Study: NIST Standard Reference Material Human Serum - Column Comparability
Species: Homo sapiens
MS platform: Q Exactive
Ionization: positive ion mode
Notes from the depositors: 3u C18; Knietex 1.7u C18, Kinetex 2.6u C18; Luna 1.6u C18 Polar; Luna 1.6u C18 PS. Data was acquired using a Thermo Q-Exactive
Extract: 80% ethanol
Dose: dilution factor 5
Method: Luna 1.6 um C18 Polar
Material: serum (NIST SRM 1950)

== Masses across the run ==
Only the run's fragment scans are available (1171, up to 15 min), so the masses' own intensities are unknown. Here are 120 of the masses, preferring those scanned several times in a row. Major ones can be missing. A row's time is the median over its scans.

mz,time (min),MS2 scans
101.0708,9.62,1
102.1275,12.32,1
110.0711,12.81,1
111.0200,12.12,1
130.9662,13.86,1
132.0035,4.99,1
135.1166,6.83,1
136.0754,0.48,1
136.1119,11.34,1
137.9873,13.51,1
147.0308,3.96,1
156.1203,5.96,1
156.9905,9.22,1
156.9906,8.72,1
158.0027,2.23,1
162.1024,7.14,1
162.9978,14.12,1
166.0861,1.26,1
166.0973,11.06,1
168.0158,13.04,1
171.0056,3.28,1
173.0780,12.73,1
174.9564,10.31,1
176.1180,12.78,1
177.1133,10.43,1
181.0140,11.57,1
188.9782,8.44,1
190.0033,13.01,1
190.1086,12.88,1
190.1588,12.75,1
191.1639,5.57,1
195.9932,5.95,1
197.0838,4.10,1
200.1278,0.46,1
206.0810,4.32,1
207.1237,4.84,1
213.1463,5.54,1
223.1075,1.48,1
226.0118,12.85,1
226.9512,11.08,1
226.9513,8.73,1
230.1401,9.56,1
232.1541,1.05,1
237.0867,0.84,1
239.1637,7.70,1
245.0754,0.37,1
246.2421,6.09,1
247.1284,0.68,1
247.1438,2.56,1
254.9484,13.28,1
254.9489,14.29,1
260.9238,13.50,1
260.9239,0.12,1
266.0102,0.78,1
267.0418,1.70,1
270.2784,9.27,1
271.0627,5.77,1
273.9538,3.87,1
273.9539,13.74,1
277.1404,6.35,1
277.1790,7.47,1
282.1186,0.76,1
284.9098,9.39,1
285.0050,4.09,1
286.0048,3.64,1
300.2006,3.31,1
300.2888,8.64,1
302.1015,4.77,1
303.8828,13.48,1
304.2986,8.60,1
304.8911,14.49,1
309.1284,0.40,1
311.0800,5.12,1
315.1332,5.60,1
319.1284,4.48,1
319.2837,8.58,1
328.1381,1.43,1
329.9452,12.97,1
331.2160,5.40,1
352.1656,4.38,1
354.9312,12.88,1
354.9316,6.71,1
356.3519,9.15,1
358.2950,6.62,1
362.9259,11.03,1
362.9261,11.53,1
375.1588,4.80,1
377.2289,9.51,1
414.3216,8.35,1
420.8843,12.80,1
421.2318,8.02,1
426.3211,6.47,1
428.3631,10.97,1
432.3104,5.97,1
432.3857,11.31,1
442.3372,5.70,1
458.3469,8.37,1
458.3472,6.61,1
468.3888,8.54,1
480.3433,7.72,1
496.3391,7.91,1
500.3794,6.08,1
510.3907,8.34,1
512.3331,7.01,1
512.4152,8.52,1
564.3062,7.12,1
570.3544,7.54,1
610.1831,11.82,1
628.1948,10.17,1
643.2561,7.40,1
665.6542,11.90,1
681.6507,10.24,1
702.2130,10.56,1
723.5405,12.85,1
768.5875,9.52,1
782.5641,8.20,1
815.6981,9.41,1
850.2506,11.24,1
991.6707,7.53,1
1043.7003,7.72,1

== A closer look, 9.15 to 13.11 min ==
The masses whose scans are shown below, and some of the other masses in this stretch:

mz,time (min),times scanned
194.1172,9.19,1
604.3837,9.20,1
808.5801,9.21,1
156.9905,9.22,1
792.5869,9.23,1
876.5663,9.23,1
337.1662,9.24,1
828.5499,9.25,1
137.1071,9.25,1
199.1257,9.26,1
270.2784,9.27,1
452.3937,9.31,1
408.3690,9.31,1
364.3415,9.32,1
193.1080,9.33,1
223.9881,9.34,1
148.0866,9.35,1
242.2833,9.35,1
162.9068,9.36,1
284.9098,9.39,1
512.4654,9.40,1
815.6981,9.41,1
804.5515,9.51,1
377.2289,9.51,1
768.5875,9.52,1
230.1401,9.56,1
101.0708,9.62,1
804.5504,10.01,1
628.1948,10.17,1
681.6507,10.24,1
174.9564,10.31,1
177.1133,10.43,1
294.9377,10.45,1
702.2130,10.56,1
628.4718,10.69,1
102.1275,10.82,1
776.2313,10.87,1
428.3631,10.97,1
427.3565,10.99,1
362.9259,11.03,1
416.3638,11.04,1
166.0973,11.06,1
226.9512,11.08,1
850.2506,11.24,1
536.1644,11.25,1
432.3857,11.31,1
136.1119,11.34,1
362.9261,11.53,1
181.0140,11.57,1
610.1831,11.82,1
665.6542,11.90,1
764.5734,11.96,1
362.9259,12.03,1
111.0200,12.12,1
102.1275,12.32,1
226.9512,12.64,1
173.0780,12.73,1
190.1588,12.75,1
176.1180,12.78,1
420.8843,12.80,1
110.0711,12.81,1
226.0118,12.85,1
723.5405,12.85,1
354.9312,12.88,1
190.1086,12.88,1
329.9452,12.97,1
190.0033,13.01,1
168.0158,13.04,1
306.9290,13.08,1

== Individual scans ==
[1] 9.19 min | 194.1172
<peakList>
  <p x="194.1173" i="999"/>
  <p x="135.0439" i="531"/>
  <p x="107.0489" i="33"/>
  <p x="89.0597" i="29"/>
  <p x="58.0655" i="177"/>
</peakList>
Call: Neutral losses: C3H9N to 135.0439. Likely formula C11H16NO2 ([M]+, ion C11H16NO2+). (p = 0.88).
Possible structures for C11H16NO2 [M]+ (probability): (4-carboxyphenyl)methyl-trimethylazanium, C[N+](C)(C)Cc1ccc(C(=O)O)cc1 0.56; (3-carboxyphenyl)methyl-trimethylazanium, C[N+](C)(C)Cc1cccc(C(=O)O)c1 0.06; other 0.38

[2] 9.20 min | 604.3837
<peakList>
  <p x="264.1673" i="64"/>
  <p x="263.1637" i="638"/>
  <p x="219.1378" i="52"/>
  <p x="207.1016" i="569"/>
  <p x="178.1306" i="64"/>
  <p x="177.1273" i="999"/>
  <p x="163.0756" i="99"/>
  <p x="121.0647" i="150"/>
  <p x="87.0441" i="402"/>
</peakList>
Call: Likely Cc1cc(CCC(=O)OCCOCCOCCOC(=O)CCc2cc(C)c(O)c(C(C)(C)C)c2)cc(C(C)(C)C)c1O (C34H50O8, [M+NH4]+). (p = 0.85). Likely class: Benzene and substituted derivatives.
Possible structures for C34H50O8 [M+NH4]+ (probability): Cc1cc(CCC(=O)OCCOCCOCCOC(=O)CCc2cc(C)c(O)c(C(C)(C)C)c2)cc(C(C)(C)C)c1O 0.85; other 0.15

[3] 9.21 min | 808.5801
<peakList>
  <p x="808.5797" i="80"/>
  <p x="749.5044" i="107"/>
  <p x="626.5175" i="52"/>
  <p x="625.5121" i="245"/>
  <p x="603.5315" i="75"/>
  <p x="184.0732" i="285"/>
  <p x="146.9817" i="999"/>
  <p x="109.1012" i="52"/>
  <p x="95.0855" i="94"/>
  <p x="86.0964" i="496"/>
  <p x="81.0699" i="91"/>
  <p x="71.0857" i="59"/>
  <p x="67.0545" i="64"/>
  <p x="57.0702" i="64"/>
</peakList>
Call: Likely formula C44H84NO8P ([M+Na]+, ion C44H84NNaO8P+). (p = 0.70) Likely class: Glycerophospholipids.

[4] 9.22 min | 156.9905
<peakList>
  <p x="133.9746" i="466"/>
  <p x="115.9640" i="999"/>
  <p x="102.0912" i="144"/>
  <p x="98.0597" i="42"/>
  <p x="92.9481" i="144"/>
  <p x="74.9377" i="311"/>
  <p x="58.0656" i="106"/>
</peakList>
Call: Likely inorganic or metal-containing ion. (p = 0.80)

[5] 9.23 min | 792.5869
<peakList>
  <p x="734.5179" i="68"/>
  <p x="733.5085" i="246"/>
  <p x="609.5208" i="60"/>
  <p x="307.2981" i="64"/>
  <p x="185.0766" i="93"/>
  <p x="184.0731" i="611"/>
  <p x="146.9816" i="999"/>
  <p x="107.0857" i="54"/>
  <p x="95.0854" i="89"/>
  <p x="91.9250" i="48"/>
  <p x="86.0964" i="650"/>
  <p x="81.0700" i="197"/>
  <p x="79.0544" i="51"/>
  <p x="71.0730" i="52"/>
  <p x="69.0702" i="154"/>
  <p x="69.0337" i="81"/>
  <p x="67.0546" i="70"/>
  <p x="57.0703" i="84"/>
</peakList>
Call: The ion is C46H83NO7P+. (p = 0.91) Likely class: Glycerophospholipids.

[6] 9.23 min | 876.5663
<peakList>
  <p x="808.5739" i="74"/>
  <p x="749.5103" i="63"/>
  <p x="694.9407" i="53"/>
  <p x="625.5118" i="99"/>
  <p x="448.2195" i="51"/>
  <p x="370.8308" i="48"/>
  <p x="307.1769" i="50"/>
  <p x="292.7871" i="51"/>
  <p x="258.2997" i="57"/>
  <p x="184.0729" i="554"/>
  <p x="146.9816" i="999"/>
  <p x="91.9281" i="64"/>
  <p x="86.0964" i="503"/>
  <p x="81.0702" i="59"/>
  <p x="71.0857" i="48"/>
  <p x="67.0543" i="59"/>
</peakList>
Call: Unassigned.

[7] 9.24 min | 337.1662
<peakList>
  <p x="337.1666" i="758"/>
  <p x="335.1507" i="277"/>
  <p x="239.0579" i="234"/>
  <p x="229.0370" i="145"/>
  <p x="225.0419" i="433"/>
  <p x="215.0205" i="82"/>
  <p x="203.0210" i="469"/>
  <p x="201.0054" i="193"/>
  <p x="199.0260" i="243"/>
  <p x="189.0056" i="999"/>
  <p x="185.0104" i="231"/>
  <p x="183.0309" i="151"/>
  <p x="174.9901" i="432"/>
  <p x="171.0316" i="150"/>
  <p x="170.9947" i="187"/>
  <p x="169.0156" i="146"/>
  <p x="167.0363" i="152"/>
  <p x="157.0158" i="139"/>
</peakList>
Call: Likely metal adduct ion. (p = 0.88)

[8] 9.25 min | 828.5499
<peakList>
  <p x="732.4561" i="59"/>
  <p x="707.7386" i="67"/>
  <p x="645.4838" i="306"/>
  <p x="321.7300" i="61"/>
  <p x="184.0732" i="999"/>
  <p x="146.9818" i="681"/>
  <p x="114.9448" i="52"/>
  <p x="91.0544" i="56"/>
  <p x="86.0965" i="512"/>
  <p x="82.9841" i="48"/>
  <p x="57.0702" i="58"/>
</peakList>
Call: Ion formula probably C46H80NNaO8P+. (p = 0.63) Likely class: Glycerophospholipids.

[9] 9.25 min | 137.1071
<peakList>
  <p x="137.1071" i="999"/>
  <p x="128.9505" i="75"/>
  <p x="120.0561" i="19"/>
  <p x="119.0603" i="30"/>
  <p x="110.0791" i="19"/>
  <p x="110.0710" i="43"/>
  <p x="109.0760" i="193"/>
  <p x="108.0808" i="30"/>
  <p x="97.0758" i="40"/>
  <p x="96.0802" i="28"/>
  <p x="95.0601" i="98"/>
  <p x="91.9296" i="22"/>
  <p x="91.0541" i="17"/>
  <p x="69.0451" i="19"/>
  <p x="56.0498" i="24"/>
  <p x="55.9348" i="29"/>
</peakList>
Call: Neutral losses: C2H4 to 109.0760, C3H6 to 95.0601. Ion formula probably C8H13N2+. (p = 0.54)

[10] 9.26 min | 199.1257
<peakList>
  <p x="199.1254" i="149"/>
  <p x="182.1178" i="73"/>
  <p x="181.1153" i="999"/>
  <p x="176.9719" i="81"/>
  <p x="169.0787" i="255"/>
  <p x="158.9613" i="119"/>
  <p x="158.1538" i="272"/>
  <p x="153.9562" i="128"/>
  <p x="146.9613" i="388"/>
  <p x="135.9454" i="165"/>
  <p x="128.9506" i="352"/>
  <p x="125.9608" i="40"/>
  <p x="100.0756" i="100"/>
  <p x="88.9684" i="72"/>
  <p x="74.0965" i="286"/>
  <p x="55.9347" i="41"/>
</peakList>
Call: Neutral losses: H2O to 181.1153.

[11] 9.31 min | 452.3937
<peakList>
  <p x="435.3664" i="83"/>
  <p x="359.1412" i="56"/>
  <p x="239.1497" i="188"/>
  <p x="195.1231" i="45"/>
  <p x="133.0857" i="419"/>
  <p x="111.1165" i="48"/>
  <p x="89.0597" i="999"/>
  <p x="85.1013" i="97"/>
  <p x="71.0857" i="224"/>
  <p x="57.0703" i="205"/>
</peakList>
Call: [M+NH4]+ of C24H50O6; a weak lead is CCCCCCCCCCCCCCOCCOCCOCCOCCOCCO or something close to it. (p = 0.54) Likely class: Organooxygen compounds.

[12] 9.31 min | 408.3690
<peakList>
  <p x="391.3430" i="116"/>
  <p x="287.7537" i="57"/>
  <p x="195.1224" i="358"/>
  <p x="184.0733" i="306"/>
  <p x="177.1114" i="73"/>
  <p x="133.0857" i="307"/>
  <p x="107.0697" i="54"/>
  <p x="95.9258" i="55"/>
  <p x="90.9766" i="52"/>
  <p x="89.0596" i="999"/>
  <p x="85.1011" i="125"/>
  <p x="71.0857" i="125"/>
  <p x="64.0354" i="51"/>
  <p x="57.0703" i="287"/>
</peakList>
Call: Neutral losses: NH3 to 391.3430.

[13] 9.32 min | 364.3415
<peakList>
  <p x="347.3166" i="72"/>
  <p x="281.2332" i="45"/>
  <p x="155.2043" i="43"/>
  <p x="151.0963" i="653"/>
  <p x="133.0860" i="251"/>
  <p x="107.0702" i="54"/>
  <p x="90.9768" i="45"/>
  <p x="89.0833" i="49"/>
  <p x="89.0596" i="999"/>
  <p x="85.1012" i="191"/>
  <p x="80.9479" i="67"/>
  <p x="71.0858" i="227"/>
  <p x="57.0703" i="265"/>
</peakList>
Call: [M+NH4]+ of C20H42O4; a weak lead is 2-[2-(2-tetradecoxyethoxy)ethoxy]ethanol, CCCCCCCCCCCCCCOCCOCCOCCO or something close to it. (p = 0.59) Likely class: Organooxygen compounds.

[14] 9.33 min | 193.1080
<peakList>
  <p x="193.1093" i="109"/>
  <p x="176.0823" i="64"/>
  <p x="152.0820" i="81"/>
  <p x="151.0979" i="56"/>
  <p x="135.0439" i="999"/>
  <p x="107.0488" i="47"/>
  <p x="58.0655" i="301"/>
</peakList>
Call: Ion formula probably C9H13N4O+. Another ion of the same compound would help confirm this.

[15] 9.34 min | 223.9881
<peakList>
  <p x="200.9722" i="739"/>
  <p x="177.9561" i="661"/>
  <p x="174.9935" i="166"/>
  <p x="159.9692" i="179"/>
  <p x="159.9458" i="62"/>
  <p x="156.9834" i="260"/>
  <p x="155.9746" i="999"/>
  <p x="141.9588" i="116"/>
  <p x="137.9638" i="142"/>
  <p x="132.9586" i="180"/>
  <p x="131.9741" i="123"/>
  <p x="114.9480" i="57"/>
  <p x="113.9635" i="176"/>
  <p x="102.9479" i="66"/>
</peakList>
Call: Likely inorganic or metal-containing ion. (p = 0.80)

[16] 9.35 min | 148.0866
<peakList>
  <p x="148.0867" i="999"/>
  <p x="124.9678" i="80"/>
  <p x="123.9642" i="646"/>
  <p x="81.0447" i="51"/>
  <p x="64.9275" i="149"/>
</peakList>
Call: Ion formula probably C8H10N3+. This scan alone may not settle the call.

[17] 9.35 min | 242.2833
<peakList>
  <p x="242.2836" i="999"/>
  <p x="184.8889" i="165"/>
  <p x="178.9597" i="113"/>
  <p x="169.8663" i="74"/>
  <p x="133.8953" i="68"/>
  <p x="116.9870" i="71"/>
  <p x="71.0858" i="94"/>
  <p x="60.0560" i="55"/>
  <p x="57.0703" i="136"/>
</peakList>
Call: The ion is C16H36N+.

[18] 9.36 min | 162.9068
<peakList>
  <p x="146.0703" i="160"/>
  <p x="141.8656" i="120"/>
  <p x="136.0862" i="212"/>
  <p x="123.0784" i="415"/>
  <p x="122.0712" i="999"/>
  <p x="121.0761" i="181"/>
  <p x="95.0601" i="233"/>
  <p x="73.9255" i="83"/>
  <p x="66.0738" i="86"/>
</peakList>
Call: No confident match or formula.

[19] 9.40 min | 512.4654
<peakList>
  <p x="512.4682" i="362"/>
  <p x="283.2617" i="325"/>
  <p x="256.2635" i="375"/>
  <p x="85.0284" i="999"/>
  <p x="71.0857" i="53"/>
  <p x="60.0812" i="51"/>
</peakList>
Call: Ion formula probably C31H62NO4+. (p = 0.89) Likely class: Fatty Acyls. This scan alone may not settle the call.

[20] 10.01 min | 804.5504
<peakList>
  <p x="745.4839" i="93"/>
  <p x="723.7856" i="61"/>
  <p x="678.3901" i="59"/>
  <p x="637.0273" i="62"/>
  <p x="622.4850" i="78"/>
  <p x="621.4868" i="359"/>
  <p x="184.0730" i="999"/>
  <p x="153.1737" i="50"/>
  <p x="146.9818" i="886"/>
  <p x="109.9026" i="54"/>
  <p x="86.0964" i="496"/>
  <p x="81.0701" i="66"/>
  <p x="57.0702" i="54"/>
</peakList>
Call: The ion is C44H80NNaO8P+. (p = 0.96) Likely class: Glycerophospholipids.

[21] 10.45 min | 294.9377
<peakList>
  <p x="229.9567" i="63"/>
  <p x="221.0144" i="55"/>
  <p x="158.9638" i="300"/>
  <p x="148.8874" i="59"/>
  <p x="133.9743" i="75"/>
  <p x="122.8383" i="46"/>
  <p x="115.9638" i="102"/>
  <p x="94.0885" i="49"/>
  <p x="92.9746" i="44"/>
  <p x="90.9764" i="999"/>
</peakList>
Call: Likely salt cluster ion. (p = 0.80)

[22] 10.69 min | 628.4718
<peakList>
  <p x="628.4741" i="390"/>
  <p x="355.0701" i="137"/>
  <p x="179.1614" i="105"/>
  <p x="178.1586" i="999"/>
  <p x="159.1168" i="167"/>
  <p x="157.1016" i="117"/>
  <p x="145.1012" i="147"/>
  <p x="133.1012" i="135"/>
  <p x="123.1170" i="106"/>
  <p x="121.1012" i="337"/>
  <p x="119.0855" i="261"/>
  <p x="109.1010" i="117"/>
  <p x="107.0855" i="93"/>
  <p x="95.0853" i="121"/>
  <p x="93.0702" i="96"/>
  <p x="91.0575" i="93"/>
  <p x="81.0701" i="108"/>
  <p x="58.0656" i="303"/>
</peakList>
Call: Tentative formulas, best first: C42H62NO3+ 0.57; C34H66N3O5S+ 0.10.

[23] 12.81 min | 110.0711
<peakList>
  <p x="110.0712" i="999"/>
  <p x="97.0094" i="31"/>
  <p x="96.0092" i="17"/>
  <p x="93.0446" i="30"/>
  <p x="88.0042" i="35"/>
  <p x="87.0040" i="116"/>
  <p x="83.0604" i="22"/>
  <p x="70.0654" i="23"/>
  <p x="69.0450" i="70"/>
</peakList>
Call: Neutral losses: NH3 to 93.0446, HCN to 83.0604. The ion is C5H8N3+. This scan alone may not settle the call.

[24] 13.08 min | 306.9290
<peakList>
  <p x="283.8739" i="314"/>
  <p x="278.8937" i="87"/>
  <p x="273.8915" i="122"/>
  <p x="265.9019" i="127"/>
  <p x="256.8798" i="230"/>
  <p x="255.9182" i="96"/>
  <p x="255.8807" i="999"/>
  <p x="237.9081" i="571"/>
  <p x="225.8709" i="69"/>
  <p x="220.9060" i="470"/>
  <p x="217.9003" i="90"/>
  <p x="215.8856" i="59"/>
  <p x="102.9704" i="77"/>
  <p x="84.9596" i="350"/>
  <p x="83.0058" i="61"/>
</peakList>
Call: Likely inorganic or metal-containing ion. (p = 0.65)

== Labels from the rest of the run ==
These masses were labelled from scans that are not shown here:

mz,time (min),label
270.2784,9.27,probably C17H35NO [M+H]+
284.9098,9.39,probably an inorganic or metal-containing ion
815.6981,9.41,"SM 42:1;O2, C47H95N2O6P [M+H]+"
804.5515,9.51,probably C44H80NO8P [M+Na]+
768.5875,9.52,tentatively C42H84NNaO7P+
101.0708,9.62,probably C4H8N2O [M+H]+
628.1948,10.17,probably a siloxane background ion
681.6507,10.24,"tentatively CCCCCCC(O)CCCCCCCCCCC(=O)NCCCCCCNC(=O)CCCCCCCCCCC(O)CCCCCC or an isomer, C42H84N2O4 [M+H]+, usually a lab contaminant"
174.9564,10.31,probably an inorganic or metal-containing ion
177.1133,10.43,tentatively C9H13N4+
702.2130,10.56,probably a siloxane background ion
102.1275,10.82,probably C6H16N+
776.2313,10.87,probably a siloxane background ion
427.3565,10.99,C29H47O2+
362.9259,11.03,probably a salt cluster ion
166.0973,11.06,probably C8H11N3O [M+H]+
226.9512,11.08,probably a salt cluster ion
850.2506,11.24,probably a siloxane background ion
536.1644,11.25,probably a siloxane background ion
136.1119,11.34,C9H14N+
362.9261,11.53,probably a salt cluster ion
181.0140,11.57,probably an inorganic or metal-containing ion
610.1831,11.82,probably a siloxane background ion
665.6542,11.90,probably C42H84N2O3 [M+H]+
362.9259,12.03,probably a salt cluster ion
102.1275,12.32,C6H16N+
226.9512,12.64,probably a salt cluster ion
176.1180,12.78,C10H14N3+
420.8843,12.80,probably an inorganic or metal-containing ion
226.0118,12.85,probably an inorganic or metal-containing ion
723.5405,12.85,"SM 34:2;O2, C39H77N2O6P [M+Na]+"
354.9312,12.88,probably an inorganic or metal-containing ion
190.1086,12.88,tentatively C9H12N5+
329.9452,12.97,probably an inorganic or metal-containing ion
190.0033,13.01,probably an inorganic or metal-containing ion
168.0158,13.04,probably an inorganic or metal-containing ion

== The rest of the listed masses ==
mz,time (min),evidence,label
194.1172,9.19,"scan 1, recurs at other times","probably C11H16NO2 [M]+ (perhaps background, or a peak's tail)"
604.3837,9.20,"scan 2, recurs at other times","likely Cc1cc(CCC(=O)OCCOCCOCCOC(=O)CCc2cc(C)c(O)c(C(C)(C)C)c2)cc(C(C)(C)C)c1O, C34H50O8 [M+NH4]+, usually a lab contaminant (perhaps background, or a peak's tail)"
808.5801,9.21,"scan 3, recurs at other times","probably C44H84NO8P [M+Na]+ (perhaps background, or a peak's tail)"
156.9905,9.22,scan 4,probably an inorganic or metal-containing ion
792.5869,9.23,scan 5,C46H83NO7P+
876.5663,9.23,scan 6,unknown
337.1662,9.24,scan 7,probably a metal adduct ion
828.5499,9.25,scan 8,tentatively C46H80NNaO8P+
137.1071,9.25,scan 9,tentatively C8H13N2+
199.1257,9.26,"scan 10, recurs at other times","unknown (perhaps background, or a peak's tail)"
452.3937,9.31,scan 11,"tentatively CCCCCCCCCCCCCCOCCOCCOCCOCCOCCO or an isomer, C24H50O6 [M+NH4]+, usually a lab contaminant"
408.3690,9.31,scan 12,unknown
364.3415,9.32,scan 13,"tentatively 2-[2-(2-tetradecoxyethoxy)ethoxy]ethanol or an isomer, C20H42O4 [M+NH4]+, usually a lab contaminant"
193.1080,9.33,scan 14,tentatively C9H13N4O+
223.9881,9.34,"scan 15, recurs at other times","probably an inorganic or metal-containing ion (perhaps background, or a peak's tail)"
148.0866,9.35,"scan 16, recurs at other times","tentatively C8H10N3+ (perhaps background, or a peak's tail)"
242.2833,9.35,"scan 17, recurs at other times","probably C16H36N+ (perhaps background, or a peak's tail)"
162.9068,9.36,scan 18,unknown
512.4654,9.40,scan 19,tentatively C31H62NO4+
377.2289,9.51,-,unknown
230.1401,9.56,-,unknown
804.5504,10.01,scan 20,C44H80NNaO8P+
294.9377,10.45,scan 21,probably a salt cluster ion
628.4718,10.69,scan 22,unknown
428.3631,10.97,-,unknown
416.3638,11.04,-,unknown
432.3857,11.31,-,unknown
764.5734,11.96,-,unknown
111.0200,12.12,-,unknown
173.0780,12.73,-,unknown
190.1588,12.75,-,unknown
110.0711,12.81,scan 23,probably C5H8N3+
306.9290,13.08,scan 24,probably an inorganic or metal-containing ion